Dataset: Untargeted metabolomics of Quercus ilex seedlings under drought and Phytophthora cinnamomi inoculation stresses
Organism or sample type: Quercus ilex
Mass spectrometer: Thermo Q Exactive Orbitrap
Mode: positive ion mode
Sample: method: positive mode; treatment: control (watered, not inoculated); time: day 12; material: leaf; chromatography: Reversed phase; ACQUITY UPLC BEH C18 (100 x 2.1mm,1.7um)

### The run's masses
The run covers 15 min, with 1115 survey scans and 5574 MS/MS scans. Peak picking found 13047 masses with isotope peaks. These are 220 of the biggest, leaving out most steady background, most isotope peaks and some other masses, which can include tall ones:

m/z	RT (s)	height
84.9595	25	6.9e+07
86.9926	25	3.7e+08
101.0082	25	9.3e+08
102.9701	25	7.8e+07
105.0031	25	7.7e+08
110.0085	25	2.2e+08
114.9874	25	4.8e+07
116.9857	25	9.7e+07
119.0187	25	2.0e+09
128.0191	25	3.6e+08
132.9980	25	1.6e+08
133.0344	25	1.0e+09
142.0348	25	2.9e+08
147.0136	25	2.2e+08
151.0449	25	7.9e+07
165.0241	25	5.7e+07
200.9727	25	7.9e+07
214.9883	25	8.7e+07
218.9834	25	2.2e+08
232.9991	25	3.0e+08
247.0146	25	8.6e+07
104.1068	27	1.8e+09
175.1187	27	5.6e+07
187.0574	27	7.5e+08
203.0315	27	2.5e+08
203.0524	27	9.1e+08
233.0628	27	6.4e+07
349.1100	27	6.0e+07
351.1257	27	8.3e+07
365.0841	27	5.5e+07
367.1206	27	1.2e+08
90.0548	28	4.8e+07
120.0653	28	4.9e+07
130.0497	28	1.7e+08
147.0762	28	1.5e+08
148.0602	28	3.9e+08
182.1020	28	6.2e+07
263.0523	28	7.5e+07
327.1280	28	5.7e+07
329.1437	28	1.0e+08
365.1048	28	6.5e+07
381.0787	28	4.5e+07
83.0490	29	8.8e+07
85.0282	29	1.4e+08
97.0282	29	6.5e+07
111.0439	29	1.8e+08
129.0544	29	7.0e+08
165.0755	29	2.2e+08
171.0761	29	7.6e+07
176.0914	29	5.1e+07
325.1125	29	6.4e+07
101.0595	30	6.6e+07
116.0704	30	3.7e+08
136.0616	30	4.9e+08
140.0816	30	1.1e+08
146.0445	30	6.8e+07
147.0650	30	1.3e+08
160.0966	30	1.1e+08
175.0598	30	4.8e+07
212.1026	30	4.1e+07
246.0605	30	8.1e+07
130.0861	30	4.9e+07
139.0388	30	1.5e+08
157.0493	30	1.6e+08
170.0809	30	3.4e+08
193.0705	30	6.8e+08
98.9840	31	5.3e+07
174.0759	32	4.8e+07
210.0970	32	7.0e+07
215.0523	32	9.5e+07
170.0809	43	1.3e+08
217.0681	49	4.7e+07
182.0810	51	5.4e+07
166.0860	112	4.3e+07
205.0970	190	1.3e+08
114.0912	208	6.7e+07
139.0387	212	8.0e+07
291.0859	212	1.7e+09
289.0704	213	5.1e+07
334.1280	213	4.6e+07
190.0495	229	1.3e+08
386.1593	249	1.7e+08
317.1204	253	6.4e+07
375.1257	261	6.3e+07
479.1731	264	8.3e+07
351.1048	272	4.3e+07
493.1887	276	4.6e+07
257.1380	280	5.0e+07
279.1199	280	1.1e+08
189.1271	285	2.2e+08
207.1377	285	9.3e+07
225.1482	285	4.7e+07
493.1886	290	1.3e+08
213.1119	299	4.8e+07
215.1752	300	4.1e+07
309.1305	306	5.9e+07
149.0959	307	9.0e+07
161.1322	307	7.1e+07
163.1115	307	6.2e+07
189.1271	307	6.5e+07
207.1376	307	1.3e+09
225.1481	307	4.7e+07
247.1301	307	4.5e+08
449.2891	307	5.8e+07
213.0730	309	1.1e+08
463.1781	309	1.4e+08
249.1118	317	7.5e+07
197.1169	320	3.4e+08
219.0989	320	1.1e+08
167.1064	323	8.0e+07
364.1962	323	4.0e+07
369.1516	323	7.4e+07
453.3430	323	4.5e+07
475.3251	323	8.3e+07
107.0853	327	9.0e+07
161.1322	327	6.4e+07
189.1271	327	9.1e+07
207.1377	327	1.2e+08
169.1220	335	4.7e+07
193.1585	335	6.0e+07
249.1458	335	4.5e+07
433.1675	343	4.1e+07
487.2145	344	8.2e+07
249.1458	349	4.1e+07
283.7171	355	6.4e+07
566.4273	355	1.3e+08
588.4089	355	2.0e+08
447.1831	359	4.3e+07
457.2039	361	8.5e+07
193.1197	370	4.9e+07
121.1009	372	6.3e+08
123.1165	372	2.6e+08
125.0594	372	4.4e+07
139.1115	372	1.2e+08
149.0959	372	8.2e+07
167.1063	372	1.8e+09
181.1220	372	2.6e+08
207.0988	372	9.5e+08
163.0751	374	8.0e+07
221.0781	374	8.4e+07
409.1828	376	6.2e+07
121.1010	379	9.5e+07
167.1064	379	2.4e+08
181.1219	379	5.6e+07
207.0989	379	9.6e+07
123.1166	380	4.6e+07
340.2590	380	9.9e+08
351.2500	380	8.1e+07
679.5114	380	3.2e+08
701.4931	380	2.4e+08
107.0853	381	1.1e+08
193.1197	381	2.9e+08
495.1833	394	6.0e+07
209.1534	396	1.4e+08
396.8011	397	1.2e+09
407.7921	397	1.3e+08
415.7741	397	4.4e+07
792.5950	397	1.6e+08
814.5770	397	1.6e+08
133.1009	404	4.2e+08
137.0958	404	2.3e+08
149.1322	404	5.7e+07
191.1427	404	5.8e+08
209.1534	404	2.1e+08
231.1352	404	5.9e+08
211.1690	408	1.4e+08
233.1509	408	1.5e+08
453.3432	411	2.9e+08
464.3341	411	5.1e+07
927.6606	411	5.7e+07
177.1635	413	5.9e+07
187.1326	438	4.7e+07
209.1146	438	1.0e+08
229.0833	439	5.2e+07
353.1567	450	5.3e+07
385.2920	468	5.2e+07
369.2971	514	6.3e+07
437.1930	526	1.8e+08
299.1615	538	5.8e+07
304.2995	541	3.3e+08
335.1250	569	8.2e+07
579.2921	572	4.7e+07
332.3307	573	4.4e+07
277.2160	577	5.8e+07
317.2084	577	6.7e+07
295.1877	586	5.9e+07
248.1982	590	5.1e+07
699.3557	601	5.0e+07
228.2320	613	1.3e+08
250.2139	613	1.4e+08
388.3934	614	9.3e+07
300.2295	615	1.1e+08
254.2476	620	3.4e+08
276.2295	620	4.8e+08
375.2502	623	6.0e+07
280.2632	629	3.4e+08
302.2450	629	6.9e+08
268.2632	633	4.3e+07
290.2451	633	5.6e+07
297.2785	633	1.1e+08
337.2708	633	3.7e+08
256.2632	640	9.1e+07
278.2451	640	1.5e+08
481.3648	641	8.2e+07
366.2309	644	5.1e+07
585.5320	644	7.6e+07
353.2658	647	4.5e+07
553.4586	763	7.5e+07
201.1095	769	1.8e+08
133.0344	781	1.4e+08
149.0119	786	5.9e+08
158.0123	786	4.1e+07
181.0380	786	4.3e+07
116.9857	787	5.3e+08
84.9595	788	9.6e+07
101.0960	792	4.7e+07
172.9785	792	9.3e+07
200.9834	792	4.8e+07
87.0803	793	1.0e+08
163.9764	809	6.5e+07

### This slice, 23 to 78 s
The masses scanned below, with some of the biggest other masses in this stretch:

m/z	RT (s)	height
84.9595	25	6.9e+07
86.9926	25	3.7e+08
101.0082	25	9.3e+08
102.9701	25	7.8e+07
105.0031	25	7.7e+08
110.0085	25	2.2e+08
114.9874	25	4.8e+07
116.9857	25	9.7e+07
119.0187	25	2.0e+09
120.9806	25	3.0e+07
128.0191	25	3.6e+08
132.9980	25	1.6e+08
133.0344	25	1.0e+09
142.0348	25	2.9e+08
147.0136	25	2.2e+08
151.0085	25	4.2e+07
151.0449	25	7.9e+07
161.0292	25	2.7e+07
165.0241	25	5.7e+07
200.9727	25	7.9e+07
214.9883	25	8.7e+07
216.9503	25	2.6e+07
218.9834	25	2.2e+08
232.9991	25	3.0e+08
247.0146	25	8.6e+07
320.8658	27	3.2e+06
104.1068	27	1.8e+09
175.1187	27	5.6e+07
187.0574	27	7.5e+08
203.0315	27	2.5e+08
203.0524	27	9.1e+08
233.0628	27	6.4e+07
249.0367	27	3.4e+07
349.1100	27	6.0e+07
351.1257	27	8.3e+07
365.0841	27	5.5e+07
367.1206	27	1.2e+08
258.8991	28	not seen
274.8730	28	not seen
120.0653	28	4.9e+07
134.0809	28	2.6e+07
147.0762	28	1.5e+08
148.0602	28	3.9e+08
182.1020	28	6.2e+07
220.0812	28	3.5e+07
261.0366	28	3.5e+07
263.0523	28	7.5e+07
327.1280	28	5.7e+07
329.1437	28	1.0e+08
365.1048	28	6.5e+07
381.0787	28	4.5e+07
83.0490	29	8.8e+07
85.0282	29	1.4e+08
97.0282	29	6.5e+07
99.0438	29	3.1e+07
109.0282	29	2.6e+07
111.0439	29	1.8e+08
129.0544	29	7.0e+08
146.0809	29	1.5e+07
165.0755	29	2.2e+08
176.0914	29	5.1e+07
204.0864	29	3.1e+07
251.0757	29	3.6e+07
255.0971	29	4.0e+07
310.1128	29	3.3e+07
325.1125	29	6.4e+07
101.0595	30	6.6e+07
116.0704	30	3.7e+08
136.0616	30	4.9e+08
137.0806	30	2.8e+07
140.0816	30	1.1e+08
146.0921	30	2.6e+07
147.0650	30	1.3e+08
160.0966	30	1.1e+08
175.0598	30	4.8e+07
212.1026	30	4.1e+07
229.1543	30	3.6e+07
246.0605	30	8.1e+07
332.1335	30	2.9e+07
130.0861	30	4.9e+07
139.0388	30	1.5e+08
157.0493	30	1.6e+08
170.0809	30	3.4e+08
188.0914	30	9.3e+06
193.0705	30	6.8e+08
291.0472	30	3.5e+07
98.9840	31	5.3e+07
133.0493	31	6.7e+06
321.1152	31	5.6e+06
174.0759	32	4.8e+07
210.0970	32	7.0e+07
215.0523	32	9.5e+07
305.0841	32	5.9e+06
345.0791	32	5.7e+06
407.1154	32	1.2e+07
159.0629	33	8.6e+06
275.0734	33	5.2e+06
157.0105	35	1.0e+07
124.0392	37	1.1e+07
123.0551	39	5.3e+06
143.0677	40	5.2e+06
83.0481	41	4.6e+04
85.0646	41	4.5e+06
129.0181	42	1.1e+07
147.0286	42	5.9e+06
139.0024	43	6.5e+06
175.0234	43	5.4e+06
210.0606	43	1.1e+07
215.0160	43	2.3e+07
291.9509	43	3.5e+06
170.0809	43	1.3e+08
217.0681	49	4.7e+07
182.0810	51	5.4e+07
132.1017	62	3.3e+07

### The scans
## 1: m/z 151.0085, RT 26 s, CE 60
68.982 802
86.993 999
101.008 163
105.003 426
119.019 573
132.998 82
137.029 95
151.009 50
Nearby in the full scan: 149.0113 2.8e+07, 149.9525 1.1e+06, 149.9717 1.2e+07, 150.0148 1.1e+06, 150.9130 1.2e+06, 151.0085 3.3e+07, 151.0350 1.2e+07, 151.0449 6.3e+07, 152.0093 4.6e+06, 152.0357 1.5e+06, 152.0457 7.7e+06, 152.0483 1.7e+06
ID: Probably not a sample metabolite as such: magnesium adduct ion, MgC2H7O6+. The spectrum may be mixed.

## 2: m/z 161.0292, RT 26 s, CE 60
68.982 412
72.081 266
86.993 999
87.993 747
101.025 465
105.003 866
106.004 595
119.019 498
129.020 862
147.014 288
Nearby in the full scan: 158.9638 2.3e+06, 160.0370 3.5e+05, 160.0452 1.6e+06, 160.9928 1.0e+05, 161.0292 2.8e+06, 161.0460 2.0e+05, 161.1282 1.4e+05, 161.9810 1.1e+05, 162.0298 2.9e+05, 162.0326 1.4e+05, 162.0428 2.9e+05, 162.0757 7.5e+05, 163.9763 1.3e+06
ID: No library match. Formula: undetermined. Losses from the precursor: C2H2O to 119.019.

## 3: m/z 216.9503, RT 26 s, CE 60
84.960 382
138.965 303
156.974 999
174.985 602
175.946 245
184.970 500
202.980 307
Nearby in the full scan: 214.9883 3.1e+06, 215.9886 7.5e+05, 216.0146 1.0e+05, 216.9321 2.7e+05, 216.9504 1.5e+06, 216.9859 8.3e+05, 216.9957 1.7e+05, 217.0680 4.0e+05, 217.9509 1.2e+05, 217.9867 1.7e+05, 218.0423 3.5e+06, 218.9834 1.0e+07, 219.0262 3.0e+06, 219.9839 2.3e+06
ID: Likely inorganic or metal-containing ion. The spectrum may be mixed.

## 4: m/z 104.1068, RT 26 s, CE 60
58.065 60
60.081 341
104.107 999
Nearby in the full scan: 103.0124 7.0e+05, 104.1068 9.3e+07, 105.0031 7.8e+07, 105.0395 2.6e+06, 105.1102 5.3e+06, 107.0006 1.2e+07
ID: Tentatively Choline, C[N+](C)(C)CCO or a related isomer (C5H14NO, [M]+). Likely class: Organonitrogen compounds.
Annotated peaks: 58.065 C3H8N+ loss of C2H6O; 60.081 C3H10N+ loss of C2H4O; 104.107 C5H14NO+ (precursor)
Structure candidates for C5H14NO [M]+, most likely first: Choline, C[N+](C)(C)CCO: 47%; other: 53%

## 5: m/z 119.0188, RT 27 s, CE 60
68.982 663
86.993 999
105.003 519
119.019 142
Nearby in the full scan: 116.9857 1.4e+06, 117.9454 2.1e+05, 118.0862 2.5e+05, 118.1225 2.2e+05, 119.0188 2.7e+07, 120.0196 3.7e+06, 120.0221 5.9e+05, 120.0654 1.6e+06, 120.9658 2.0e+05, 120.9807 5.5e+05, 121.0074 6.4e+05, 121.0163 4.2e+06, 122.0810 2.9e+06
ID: Probably not a sample metabolite as such: magnesium adduct ion, MgC2H7O4+.

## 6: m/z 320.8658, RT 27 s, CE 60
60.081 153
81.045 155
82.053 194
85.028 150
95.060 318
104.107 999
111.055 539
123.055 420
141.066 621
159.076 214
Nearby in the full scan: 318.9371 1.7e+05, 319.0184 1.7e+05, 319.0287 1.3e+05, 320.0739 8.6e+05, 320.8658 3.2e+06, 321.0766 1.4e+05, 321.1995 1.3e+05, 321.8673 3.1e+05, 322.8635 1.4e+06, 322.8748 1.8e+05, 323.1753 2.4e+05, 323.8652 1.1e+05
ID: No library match. Formula: undetermined. By mass alone: 111.055 C5H7N2O+, 104.107 C5H14NO+, 95.060 C5H7N2+, 85.028 C4H5O2+, 81.045 C4H5N2+, 60.081 C3H10N+. Commonly read as 104.107 (choline), 85.028 (the acylcarnitine marker), though other structures fit.

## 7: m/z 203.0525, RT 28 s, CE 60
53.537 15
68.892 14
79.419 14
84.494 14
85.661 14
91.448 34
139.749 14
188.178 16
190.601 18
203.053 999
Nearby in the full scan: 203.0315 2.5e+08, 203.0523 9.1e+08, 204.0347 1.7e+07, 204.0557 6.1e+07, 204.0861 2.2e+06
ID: Ion formula probably C6H12NaO6+. May be an in-source fragment.

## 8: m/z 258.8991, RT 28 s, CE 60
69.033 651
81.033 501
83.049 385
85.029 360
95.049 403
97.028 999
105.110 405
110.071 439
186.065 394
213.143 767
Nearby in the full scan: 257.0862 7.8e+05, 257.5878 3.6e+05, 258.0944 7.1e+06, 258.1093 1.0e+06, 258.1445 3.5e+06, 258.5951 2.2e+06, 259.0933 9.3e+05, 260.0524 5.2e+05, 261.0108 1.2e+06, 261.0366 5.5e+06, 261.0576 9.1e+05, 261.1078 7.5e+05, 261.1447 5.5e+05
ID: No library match. Formula: undetermined.

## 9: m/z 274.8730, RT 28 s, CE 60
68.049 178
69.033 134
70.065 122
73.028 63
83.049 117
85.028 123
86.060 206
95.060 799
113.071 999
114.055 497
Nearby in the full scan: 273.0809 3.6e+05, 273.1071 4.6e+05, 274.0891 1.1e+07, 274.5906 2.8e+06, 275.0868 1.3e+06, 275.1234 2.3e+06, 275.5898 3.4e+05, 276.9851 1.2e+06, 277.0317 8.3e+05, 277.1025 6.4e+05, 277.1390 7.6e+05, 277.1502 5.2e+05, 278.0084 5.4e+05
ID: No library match. Formula: undetermined. By mass alone: 73.028 C3H5O2+, 70.065 C4H8N+, 69.033 C4H5O+, 68.049 C4H6N+.

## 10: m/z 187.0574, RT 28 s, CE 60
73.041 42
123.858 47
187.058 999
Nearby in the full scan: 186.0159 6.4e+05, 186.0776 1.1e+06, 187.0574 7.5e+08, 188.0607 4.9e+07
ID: Ion formula C6H12NaO5+; adduct and structure open. This ion alone may not settle the call.

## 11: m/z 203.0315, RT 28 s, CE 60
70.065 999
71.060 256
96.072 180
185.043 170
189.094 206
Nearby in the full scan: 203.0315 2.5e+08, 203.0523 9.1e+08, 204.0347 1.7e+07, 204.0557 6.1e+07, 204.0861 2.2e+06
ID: Comes out with scan 10, and together they fit one molecule, C6H12O5, as [M+Na]+ there and [M+K]+ here. Going by this scan only: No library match. Formula: undetermined. By mass alone: 71.060 C3H7N2+, 70.065 C4H8N+. Commonly read as 70.065 (proline immonium), though other structures fit. The spectrum may be mixed.

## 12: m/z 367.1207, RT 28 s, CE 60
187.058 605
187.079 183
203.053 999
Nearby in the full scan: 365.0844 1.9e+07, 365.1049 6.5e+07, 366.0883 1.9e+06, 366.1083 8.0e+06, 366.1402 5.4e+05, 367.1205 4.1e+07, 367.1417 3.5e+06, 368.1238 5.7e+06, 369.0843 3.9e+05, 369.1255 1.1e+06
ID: Ion formula probably C12H24NaO11+.
Annotated peaks: 187.058 C6H12NaO5+; 203.053 C6H12NaO6+

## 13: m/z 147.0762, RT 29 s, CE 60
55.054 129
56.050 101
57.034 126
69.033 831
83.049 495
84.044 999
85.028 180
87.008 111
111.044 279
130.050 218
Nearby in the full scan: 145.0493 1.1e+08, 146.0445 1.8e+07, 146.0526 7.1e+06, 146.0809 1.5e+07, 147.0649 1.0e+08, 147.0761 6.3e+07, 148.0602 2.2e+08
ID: Tentatively Glutamine, NC(=O)CCC(N)C(=O)O or a related isomer (C5H10N2O3, [M+H]+). The spectrum may be mixed.
Annotated peaks: 55.054 C4H7+ loss of CH4N2O3; 56.050 C3H6N+ loss of C2H5NO3; 57.034 C3H5O+ loss of C2H6N2O2; 69.033 C4H5O+ loss of CH6N2O2; 84.044 C4H6NO+ loss of CH5NO2; 85.028 C4H5O2+ loss of CH6N2O; 87.008 C3H3O3+ loss of C2H8N2; 130.050 C5H8NO3+ loss of NH3
Structure candidates for C5H10N2O3 [M+H]+, most likely first: Glutamine, NC(=O)CCC(N)C(=O)O: 44%; other: 56%

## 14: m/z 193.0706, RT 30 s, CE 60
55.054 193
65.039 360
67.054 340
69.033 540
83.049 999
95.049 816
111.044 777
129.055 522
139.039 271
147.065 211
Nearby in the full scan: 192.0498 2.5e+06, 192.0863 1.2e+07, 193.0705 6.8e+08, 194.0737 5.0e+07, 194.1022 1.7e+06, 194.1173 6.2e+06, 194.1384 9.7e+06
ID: [M+H]+ of Quinic acid (C7H12O6); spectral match. O=C(O)C1(O)CC(O)C(O)C(O)C1. Belongs to Organooxygen compounds.
Annotated peaks: 55.054 C4H7+; 65.039 C5H5+; 67.054 C5H7+; 69.033 C4H5O+; 83.049 C5H7O+; 95.049 C6H7O+; 111.044 C6H7O2+; 129.055 C6H9O3+ loss of CH2O2 + H2O; 139.039 C7H7O3+ loss of 3 H2O; 147.065 C6H11O4+ loss of CH2O2

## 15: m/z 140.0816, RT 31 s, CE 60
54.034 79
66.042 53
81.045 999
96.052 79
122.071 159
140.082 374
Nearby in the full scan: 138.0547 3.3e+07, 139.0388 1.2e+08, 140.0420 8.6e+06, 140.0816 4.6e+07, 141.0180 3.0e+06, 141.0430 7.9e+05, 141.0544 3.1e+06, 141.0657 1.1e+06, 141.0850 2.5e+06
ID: [M+H]+ of C6H9N3O; best candidate, uncertain: 4-Amino-5-hydroxymethyl-2-methylpyrimidine, Cc1ncc(CO)c(=N)[nH]1. Likely class: Diazines.
Annotated peaks: 54.034 C3H4N+ loss of C3H6N2O; 81.045 C4H5N2+ loss of C2H5NO; 122.071 C6H8N3+ loss of H2O; 140.082 C6H10N3O+ (precursor)
Structure candidates for C6H9N3O [M+H]+, most likely first: 4-Amino-5-hydroxymethyl-2-methylpyrimidine, Cc1ncc(CO)c(=N)[nH]1: 52%; other: 48%

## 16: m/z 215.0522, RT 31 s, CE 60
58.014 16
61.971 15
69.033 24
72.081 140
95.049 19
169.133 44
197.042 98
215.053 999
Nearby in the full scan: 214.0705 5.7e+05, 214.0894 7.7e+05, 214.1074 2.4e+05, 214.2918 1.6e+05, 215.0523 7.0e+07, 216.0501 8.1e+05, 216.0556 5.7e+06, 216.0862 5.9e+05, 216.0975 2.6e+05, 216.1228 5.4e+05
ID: Elutes with scan 14, and the two masses fit one molecule, C7H12O6, as [M+H]+ there and [M+Na]+ here. So this ion is probably C7H12NaO6+.

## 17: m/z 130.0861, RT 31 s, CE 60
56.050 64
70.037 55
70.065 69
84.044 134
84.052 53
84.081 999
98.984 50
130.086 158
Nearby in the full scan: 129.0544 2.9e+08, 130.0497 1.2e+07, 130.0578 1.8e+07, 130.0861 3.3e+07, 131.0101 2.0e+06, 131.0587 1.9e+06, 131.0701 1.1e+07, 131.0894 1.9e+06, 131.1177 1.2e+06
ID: [M+H]+ of C6H11NO2; best candidate, uncertain: Pipecolic acid, O=C(O)C1CCCCN1. Likely class: Carboxylic acids and derivatives. The spectrum may be mixed.
Annotated peaks: 56.050 C3H6N+ loss of C3H6O2; 70.065 C4H8N+ loss of C2H4O2; 84.044 C4H6NO+ loss of C2H6O; 84.081 C5H10N+ loss of CH2O2; 130.086 C6H12NO2+ (precursor)
Structure candidates for C6H11NO2 [M+H]+, most likely first: Pipecolic acid, O=C(O)C1CCCCN1: 67%; other: 33%

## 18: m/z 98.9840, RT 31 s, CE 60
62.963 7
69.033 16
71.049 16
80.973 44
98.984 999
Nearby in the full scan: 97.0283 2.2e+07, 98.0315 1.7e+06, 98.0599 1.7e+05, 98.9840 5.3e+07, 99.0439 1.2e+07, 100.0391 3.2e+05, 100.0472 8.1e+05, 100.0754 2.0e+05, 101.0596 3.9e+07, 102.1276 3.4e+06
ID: Likely inorganic or metal-containing ion.

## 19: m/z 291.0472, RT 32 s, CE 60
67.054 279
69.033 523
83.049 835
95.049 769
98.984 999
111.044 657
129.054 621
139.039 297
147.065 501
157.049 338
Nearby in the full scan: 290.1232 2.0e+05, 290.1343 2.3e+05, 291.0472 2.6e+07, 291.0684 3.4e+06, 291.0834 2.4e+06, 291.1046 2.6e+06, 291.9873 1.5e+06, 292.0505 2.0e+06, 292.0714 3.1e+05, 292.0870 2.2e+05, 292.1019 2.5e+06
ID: C7H16O10P+; most likely C7H15O10P as [M+H]+. No structure assigned.
Annotated peaks: 67.054 C5H7+; 69.033 C4H5O+; 83.049 C5H7O+; 95.049 C6H7O+; 98.984 H4O4P+; 111.044 C6H7O2+; 129.054 C6H9O3+; 139.039 C7H7O3+; 147.065 C6H11O4+; 157.049 C7H9O4+
Structure candidates for C7H15O10P [M+H]+, most likely first: O=C(O)C(O)CC(O)C(O)C(O)COP(=O)(O)O (in silico): 15%; other: 85%

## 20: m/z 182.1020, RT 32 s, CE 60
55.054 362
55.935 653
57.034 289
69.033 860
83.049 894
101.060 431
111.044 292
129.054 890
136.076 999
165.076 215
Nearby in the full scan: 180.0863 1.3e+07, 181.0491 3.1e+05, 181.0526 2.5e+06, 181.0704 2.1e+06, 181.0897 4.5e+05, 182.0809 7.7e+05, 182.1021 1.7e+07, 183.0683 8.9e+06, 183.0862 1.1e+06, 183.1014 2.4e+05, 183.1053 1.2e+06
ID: Elutes with scan 10, and together they fit one molecule, C6H12O5, as [M+Na]+ there and [M+NH4]+ here. So this ion is probably C6H16NO5+.
Annotated peaks: 55.054 C4H7+; 57.034 C3H5O+; 69.033 C4H5O+; 83.049 C5H7O+; 101.060 C5H9O2+; 111.044 C6H7O2+; 129.054 C6H9O3+ loss of 2 H2O + NH3; 165.076 C6H13O5+ loss of NH3
Structure candidates for C6H12O5 [M+NH4]+, most likely first: Desoxy-inosit, OC1CC(O)C(O)C(O)C1O: 8%; Arabino-2-deoxyhexose, OCC1OC(O)CC(O)C1O: 5%; other: 87%

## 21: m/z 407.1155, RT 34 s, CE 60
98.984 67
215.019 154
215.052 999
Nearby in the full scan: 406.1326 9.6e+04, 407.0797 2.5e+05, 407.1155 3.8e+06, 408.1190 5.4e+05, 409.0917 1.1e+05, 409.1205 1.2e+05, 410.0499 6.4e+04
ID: Appears at about the same time as scan 14, and together they fit one molecule, C7H12O6, as [M+H]+ there and [2M+Na]+ here. Tentatively Quinic acid, O=C(O)C1(O)CC(O)C(O)C(O)C1 or a related isomer (C7H12O6, [2M+Na]+). This ion alone may not settle the call.
Annotated peaks: 215.019 C8H7O7+; 215.052 C7H12NaO6+

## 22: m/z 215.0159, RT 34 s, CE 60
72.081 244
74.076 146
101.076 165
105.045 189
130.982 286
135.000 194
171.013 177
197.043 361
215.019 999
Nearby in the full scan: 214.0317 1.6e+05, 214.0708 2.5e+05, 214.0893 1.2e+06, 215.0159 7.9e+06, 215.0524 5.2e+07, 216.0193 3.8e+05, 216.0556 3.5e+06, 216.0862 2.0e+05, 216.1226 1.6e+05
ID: Ion formula C6H8NaO7+; adduct and structure open. This ion alone may not settle the call. The spectrum may be mixed.

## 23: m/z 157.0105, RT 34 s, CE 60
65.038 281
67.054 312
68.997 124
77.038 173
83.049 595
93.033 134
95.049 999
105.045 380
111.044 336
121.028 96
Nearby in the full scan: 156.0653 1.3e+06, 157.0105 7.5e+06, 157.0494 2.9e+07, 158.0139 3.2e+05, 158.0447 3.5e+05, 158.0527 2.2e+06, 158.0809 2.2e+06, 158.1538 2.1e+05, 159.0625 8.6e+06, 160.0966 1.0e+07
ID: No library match. Formula: undetermined. The spectrum may be mixed.

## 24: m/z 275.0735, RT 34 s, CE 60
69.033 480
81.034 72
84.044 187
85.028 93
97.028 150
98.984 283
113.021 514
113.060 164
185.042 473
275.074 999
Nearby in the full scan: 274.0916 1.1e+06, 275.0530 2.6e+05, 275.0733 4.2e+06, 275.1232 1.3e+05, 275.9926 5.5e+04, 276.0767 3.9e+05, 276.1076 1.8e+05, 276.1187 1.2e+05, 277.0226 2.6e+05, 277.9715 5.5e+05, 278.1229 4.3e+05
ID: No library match. Formula: undetermined. Losses from the precursor: C6H10O5 to 113.021. By mass alone: 113.060 C6H9O2+, 97.028 C5H5O2+, 85.028 C4H5O2+, 84.044 C4H6NO+, 81.034 C5H5O+, 69.033 C4H5O+. Commonly read as 84.044 (glutamate or glutamine fragment), though other structures fit.

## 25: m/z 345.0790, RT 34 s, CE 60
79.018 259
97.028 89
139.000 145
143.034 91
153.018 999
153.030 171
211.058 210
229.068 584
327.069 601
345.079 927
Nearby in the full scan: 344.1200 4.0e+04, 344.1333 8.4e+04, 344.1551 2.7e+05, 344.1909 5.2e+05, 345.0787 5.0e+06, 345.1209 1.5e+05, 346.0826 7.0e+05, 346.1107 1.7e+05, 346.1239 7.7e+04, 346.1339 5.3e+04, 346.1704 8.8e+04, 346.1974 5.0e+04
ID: C12H18NaO10+; most likely C12H18O10 as [M+Na]+. No structure assigned. This ion alone may not settle the call.
Annotated peaks: 79.018 C5H3O+; 97.028 C5H5O2+; 139.000 C4H4NaO4+; 143.034 C6H7O4+; 153.018 C7H5O4+; 211.058 C8H12NaO5+; 229.068 C8H14NaO6+; 327.069 C12H16NaO9+ loss of H2O; 345.079 C12H18NaO10+ (precursor)

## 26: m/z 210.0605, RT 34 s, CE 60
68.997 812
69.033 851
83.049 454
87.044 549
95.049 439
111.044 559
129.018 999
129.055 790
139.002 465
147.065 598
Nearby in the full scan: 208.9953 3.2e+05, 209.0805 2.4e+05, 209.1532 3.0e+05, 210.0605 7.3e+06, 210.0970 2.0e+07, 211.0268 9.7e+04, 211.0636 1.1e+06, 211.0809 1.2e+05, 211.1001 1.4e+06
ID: [M+NH4]+ of C6H8O7; best candidate, uncertain: Citric acid, O=C(O)CC(O)(CC(=O)O)C(=O)O. The spectrum may be mixed.
Annotated peaks: 68.997 C3HO2+; 69.033 C4H5O+; 83.049 C5H7O+; 87.044 C4H7O2+; 129.018 C5H5O4+
Structure candidates for C6H8O7 [M+NH4]+, most likely first: Citric acid, O=C(O)CC(O)(CC(=O)O)C(=O)O: 54%; 2-(dioxiran-3-ylmethyl)-2-hydroxybutanedioic acid, O=C(O)CC(O)(CC1OO1)C(=O)O: 8%; 2-[(3R)-3,5,5-trihydroxy-2-oxooxolan-3-yl]acetic acid, O=C(O)CC1(O)CC(O)(O)OC1=O: 7%; other: 31%

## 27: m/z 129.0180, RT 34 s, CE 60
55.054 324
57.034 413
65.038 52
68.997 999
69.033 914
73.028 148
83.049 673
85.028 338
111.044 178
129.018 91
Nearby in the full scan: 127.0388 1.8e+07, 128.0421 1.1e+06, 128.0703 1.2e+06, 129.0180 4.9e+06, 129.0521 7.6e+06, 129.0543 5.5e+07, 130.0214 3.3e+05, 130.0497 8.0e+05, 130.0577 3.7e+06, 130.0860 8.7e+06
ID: C5H5O4+; most likely C5H4O4 as [M+H]+. No structure assigned. The spectrum may be mixed.
Annotated peaks: 57.034 C3H5O+ loss of C2O3; 68.997 C3HO2+ loss of C2H4O2; 73.028 C3H5O2+ loss of C2O2; 85.028 C4H5O2+ loss of CO2; 129.018 C5H5O4+ (precursor)
Structure candidates for C5H4O4 [M+H]+, most likely first: O=c1cc(O)occ1O (in silico): 17%; 4,6-dihydroxypyran-2-one, O=c1cc(O)cc(O)o1: 5%; 3,5-dihydroxypyran-2-one, O=c1occ(O)cc1O: 5%; other: 73%

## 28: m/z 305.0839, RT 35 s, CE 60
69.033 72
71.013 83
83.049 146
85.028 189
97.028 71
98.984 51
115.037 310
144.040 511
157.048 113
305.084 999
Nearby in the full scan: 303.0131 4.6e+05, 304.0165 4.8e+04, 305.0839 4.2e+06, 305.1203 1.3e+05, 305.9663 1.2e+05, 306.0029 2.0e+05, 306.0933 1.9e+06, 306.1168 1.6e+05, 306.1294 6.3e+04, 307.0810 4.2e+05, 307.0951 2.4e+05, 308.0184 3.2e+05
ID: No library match. Formula: undetermined. By mass alone: 97.028 C5H5O2+, 85.028 C4H5O2+, 83.049 C5H7O+, 71.013 C3H3O2+, 69.033 C4H5O+.

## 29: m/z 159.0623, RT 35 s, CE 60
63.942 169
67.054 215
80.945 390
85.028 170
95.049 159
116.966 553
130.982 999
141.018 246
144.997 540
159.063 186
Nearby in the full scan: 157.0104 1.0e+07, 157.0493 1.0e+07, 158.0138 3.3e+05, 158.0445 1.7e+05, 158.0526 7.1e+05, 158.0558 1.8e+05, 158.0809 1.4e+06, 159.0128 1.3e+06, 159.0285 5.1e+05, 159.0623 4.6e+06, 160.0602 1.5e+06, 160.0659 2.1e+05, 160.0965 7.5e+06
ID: Ion formula C5H12NaO4+; adduct and structure open. This ion alone may not settle the call. Some main peaks are unassigned, so the spectrum may be mixed.

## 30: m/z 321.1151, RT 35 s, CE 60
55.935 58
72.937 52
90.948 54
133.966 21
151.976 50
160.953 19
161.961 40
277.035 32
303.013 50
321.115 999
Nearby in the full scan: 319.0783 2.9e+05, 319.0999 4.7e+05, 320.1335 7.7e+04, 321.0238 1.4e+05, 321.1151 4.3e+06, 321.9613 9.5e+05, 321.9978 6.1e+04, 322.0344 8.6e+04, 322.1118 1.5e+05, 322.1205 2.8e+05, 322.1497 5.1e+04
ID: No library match. Formula: undetermined.

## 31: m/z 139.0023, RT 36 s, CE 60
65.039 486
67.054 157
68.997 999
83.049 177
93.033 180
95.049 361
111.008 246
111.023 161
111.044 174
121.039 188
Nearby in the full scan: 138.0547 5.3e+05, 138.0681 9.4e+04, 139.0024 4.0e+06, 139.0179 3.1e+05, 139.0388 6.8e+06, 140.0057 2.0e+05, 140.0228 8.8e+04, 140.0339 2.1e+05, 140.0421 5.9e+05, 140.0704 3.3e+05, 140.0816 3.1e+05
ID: Ion formula probably C6H3O4+. Some main peaks are unassigned, so the spectrum may be mixed. The spectrum may be mixed.

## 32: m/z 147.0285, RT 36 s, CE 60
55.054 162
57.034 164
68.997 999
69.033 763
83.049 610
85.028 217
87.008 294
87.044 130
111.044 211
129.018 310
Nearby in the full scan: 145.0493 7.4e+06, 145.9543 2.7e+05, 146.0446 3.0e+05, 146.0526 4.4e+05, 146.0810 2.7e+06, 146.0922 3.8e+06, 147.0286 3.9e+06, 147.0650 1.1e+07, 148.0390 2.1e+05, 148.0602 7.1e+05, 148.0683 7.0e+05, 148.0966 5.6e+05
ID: C5H7O5+; most likely C5H6O5 as [M+H]+. No structure assigned.
Annotated peaks: 57.034 C3H5O+ loss of C2H2O4; 68.997 C3HO2+ loss of C2H6O3; 69.033 C4H5O+ loss of CH2O4; 85.028 C4H5O2+ loss of CH2O3; 87.008 C3H3O3+ loss of C2H4O2; 129.018 C5H5O4+ loss of H2O
Structure candidates for C5H6O5 [M+H]+, most likely first: 3-hydroxypent-2-enedioic acid, O=C(O)C=C(O)CC(=O)O: 29%; 2-hydroxy-2-methyl-1,3-dioxane-4,6-dione, CC1(O)OC(=O)CC(=O)O1: 4%; other: 67%

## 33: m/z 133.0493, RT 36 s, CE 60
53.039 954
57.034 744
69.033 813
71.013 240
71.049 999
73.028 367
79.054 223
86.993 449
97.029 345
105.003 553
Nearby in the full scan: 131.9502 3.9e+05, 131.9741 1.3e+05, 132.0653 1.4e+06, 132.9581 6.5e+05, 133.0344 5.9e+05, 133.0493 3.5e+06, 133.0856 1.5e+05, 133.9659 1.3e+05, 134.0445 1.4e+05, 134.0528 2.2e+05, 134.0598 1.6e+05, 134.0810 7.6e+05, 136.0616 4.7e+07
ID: Ion formula C5H9O4+; adduct and structure open.
Annotated peaks: 53.039 C4H5+ loss of CH4O4; 57.034 C3H5O+ loss of C2H4O3; 69.033 C4H5O+ loss of CH2O2 + H2O; 71.013 C3H3O2+ loss of C2H6O2; 71.049 C4H7O+ loss of CH2O3; 73.028 C3H5O2+ loss of C2H4O2; 97.029 C5H5O2+ loss of 2 H2O

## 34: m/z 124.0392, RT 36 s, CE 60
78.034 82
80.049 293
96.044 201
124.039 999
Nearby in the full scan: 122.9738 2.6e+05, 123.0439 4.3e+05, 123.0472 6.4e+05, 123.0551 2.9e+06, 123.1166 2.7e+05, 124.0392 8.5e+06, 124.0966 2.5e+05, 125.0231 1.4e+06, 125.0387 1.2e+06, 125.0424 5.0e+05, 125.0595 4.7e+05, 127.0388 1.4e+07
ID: [M+H]+, C6H5NO2, O=C(O)c1cccnc1, nicotinic acid [level 2] The isomer Isonicotinic acid (O=C(O)c1ccncc1) fits about as well. Compound class: Organoheterocyclic compounds > Pyridines and derivatives.
Annotated peaks: 78.034 C5H4N+ loss of CH2O2; 80.049 C5H6N+ loss of CO2; 96.044 C5H6NO+ loss of CO; 124.039 C6H6NO2+ (precursor)

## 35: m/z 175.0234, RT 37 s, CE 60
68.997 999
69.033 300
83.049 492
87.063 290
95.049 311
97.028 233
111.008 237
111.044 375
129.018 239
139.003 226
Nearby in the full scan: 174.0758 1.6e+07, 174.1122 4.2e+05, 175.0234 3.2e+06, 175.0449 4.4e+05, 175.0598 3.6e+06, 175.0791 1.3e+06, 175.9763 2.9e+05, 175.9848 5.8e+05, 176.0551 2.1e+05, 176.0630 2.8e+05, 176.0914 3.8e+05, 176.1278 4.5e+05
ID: Comes out with scan 26, and the two masses fit one molecule, C6H8O7, as [M+NH4]+ there and [M+H-H2O]+ here. The ion is then C6H7O6+.
Annotated peaks: 68.997 C3HO2+; 69.033 C4H5O+; 97.028 C5H5O2+ loss of CH2O4; 111.008 C5H3O3+ loss of CH2O2 + H2O; 129.018 C5H5O4+ loss of CH2O2
Structure candidates, most likely first: 3,4-dihydroxyhexa-2,4-dienedioic acid, O=C(O)C=C(O)C(O)=CC(=O)O as [M+H]+: 8%; Citric acid, O=C(O)CC(O)(CC(=O)O)C(=O)O as [M+H-H2O]+: 7%; other: 85%

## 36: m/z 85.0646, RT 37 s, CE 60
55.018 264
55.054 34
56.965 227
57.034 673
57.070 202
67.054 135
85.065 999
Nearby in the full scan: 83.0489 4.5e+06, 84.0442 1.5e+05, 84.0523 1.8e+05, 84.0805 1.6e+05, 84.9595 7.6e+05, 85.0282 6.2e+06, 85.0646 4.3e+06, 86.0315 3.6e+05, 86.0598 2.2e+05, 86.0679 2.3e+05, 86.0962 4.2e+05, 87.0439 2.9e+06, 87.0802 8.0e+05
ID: C5H9O+; most likely C5H8O as [M+H]+. No structure assigned. The spectrum may be mixed.
Annotated peaks: 55.018 C3H3O+ loss of C2H6; 55.054 C4H7+ loss of CH2O; 57.034 C3H5O+ loss of C2H4; 57.070 C4H9+ loss of CO; 67.054 C5H7+ loss of H2O; 85.065 C5H9O+ (precursor)
Structure candidates, most likely first: Cyclopentanone, O=C1CCCC1 as [M+H]+: 5%; 4-pentenal, C=CCCC=O as [M+H]+: 5%; 3-Hydroxy-2-pentanone, CCC(O)C(C)=O as [M+H-H2O]+: 5%; other: 85%

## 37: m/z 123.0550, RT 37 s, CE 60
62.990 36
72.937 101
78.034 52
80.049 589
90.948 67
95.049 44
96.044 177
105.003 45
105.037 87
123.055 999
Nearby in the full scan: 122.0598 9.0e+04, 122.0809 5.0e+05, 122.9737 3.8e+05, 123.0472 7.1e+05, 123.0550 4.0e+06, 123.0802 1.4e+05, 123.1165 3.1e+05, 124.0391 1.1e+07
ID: [M+H]+ of C6H6N2O, probably Nicotinamide, NC(=O)c1cccnc1. Likely class: Pyridines and derivatives.
Annotated peaks: 78.034 C5H4N+ loss of CH3NO; 80.049 C5H6N+ loss of HNCO; 96.044 C5H6NO+ loss of HCN; 123.055 C6H7N2O+ (precursor)
Structure candidates for C6H6N2O [M+H]+, most likely first: Nicotinamide, NC(=O)c1cccnc1: 85%; other: 15%

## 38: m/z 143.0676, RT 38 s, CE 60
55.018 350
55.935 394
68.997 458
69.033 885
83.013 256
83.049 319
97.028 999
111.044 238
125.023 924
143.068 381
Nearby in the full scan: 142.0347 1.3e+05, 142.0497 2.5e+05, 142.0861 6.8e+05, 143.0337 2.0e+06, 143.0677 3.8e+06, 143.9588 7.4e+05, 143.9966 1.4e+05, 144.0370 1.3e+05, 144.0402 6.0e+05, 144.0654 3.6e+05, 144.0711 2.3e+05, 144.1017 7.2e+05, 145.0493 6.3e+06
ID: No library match. Formula: undetermined. By mass alone: 97.028 C5H5O2+, 83.013 C4H3O2+, 69.033 C4H5O+.

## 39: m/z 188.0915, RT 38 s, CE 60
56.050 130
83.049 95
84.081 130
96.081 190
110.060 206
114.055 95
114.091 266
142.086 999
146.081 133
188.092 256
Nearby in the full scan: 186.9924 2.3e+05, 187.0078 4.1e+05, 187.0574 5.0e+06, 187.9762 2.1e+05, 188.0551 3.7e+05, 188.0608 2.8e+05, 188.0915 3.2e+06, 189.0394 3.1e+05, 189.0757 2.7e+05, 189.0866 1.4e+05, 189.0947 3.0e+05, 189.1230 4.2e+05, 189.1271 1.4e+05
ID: C8H14NO4+; most likely C8H13NO4 as [M+H]+. No structure assigned. Likely class: Carboxylic acids and derivatives.
Annotated peaks: 56.050 C3H6N+; 83.049 C5H7O+; 84.081 C5H10N+; 96.081 C6H10N+ loss of C2H4O4; 110.060 C6H8NO+ loss of C2H6O3; 114.055 C5H8NO2+ loss of C3H6O2; 114.091 C6H12NO+ loss of C2H2O3; 142.086 C7H12NO2+ loss of CH2O2; 146.081 C6H12NO3+ loss of C2H2O; 188.092 C8H14NO4+ (precursor)

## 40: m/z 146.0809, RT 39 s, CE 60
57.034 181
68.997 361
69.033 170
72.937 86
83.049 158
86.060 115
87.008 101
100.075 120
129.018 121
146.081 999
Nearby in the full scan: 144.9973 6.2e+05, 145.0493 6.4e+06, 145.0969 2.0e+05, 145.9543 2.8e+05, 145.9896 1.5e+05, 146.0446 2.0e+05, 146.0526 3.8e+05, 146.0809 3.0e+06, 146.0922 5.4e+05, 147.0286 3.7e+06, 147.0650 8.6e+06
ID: Comes out with scan 39, whose fragments include this mass, so it may be a piece broken off in the ion source. From this scan alone: Ion formula C6H12NO3+; adduct and structure open.
Annotated peaks: 57.034 C3H5O+ loss of C3H7NO2; 68.997 C3HO2+; 69.033 C4H5O+ loss of C2H7NO2; 83.049 C5H7O+ loss of CH5NO2; 86.060 C4H8NO+ loss of C2H4O2; 87.008 C3H3O3+ loss of C3H9N; 100.075 C5H10NO+ loss of CH2O2; 146.081 C6H12NO3+ (precursor)

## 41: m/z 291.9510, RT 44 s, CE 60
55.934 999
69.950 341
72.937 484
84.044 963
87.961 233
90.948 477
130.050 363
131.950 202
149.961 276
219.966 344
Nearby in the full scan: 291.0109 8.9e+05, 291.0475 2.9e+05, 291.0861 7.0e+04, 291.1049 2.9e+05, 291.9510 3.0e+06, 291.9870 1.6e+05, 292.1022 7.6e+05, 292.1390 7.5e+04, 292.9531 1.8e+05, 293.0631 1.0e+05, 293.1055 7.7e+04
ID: Likely inorganic or metal-containing ion.

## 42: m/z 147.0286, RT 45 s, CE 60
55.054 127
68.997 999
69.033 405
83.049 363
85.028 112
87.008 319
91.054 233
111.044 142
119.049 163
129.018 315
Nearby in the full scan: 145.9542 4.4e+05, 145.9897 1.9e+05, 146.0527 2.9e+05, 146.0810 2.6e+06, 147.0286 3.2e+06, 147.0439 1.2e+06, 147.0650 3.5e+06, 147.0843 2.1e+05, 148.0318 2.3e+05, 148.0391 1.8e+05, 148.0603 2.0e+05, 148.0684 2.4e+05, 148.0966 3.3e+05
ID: C5H7O5+; most likely C5H6O5 as [M+H]+. No structure assigned.
Annotated peaks: 68.997 C3HO2+ loss of C2H6O3; 69.033 C4H5O+ loss of CH2O4; 85.028 C4H5O2+ loss of CH2O3; 87.008 C3H3O3+ loss of C2H4O2; 129.018 C5H5O4+ loss of H2O
Structure candidates for C5H6O5 [M+H]+, most likely first: 3-hydroxypent-2-enedioic acid, O=C(O)C=C(O)CC(=O)O: 29%; 2-hydroxy-2-methyl-1,3-dioxane-4,6-dione, CC1(O)OC(=O)CC(=O)O1: 4%; other: 67%

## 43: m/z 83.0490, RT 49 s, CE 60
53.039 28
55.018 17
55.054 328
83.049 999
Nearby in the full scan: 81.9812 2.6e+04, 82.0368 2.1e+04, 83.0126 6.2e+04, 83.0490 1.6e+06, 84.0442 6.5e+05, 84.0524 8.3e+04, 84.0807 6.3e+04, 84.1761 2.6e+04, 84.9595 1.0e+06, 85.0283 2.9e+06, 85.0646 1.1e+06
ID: Ion formula C5H7O+; adduct and structure open.
Annotated peaks: 53.039 C4H5+ loss of CH2O; 55.018 C3H3O+ loss of C2H4; 55.054 C4H7+ loss of CO; 83.049 C5H7O+ (precursor)

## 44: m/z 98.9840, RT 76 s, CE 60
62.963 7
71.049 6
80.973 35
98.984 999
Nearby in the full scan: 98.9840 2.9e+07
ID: Likely inorganic or metal-containing ion.

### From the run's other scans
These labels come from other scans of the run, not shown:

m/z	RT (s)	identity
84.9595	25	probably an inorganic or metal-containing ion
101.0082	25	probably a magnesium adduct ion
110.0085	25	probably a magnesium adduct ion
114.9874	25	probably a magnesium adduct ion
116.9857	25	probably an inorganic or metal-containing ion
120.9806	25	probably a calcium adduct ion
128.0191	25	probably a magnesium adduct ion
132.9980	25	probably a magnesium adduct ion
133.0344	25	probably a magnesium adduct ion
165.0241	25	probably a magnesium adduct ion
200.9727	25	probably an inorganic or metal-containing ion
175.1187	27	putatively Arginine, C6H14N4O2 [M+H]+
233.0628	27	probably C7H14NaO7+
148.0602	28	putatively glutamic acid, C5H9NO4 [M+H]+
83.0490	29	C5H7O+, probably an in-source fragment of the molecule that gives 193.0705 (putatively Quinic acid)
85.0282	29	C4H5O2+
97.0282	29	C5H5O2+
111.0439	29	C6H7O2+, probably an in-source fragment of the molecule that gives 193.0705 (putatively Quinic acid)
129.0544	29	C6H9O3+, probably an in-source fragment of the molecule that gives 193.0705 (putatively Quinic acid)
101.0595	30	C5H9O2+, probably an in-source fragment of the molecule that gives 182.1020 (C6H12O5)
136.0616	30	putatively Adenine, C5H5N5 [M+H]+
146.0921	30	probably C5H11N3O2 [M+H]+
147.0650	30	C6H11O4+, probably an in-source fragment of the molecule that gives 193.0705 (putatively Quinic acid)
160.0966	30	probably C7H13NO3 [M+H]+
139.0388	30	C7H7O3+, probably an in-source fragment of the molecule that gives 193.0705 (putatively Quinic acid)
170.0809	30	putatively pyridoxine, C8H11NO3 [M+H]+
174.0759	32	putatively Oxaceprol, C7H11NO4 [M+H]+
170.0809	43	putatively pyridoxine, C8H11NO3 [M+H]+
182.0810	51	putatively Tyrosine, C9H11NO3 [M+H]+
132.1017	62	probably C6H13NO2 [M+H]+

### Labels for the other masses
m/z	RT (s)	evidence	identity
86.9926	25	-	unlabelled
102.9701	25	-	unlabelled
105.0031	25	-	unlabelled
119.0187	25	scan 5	probably a magnesium adduct ion
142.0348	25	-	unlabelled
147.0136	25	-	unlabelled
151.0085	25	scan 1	probably a magnesium adduct ion
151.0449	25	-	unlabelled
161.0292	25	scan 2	unlabelled
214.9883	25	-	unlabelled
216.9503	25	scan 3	probably an inorganic or metal-containing ion
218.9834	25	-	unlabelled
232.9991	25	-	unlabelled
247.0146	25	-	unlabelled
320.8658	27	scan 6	unlabelled
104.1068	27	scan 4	tentatively Choline or an isomer, C5H14NO [M]+
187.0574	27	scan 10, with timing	probably [M+Na]+ of the molecule that gives 182.1020 (C6H12O5)
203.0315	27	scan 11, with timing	probably [M+K]+ of the molecule that gives 182.1020 (C6H12O5)
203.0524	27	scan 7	tentatively C6H12NaO6+
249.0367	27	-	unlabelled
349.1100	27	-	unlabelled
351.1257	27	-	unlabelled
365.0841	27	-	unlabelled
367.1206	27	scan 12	tentatively C12H24NaO11+
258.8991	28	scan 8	unlabelled
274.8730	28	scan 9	unlabelled
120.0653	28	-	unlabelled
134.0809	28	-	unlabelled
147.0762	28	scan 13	tentatively Glutamine or an isomer, C5H10N2O3 [M+H]+ (the spectrum may be mixed)
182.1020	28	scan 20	probably C6H12O5 [M+NH4]+
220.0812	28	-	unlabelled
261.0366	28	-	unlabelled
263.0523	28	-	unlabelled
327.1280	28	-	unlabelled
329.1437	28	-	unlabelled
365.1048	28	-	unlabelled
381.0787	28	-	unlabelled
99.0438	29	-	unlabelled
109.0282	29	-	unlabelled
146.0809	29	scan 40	C6H12NO3+
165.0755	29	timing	probably [M+H]+ of the molecule that gives 182.1020 (C6H12O5)
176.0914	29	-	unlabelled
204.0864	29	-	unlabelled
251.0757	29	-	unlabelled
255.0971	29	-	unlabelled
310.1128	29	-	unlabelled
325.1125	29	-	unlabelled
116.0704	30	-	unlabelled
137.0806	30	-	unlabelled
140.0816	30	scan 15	tentatively 4-Amino-5-hydroxymethyl-2-methylpyrimidine, C6H9N3O [M+H]+
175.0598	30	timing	probably [M+H-H2O]+ of the molecule that gives 193.0705 (putatively Quinic acid)
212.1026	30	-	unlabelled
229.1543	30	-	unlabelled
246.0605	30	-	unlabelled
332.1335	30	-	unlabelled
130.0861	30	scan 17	tentatively Pipecolic acid, C6H11NO2 [M+H]+ (the spectrum may be mixed)
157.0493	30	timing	probably [M+H-2H2O]+ of the molecule that gives 193.0705 (putatively Quinic acid)
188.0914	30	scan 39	probably C8H13NO4 [M+H]+
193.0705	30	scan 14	putatively Quinic acid, C7H12O6 [M+H]+
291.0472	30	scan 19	probably C7H15O10P [M+H]+
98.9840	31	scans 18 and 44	probably an inorganic or metal-containing ion
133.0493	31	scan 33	C5H9O4+
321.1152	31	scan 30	unlabelled
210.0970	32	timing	probably [M+NH4]+ of the molecule that gives 193.0705 (putatively Quinic acid)
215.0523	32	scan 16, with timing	probably [M+Na]+ of the molecule that gives 193.0705 (putatively Quinic acid)
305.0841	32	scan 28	unlabelled
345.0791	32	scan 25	probably C12H18O10 [M+Na]+
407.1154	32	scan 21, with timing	probably [2M+Na]+ of the molecule that gives 193.0705 (putatively Quinic acid)
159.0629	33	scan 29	probably C5H12NaO4+ (the spectrum may be mixed)
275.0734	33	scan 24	unlabelled
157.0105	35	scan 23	unlabelled
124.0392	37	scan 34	putatively nicotinic acid or an isomer, C6H5NO2 [M+H]+
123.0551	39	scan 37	likely Nicotinamide, C6H6N2O [M+H]+
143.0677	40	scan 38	unlabelled
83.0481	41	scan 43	C5H7O+
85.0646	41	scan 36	probably C5H8O [M+H]+ (the spectrum may be mixed)
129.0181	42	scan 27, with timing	probably [M+H-H2O]+ of the molecule that gives 147.0286 (C5H6O5)
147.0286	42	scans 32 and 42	probably C5H6O5 [M+H]+
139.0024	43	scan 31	tentatively C6H3O4+ (the spectrum may be mixed)
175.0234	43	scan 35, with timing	probably [M+H-H2O]+ of the molecule that gives 210.0606 (tentatively Citric acid)
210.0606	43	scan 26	tentatively Citric acid, C6H8O7 [M+NH4]+ (the spectrum may be mixed)
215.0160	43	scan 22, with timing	probably [M+Na]+ of the molecule that gives 210.0606 (tentatively Citric acid)
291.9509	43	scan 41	probably an inorganic or metal-containing ion
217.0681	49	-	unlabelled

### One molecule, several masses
- At 28 s, 5 masses probably come from one molecule, C6H12O5: 182.1020 [M+NH4]+, 165.0755 [M+H]+, 187.0574 [M+Na]+, 203.0315 [M+K]+ and 101.0595 fragment.
- At 30 s, 11 masses probably come from one molecule, putatively Quinic acid (C7H12O6): 193.0705 [M+H]+, 215.0523 [M+Na]+, 210.0970 [M+NH4]+, 175.0598 [M+H-H2O]+, 157.0493 [M+H-2H2O]+, 407.1154 [2M+Na]+, 83.0490 fragment, 111.0439 fragment, 129.0544 fragment, 139.0388 fragment and 147.0650 fragment.
- At 42 s, 2 masses probably come from one molecule, C5H6O5: 147.0286 [M+H]+ and 129.0181 [M+H-H2O]+.
- At 43 s, 3 masses probably come from one molecule, tentatively Citric acid (C6H8O7): 210.0606 [M+NH4]+, 215.0160 [M+Na]+ and 175.0234 [M+H-H2O]+.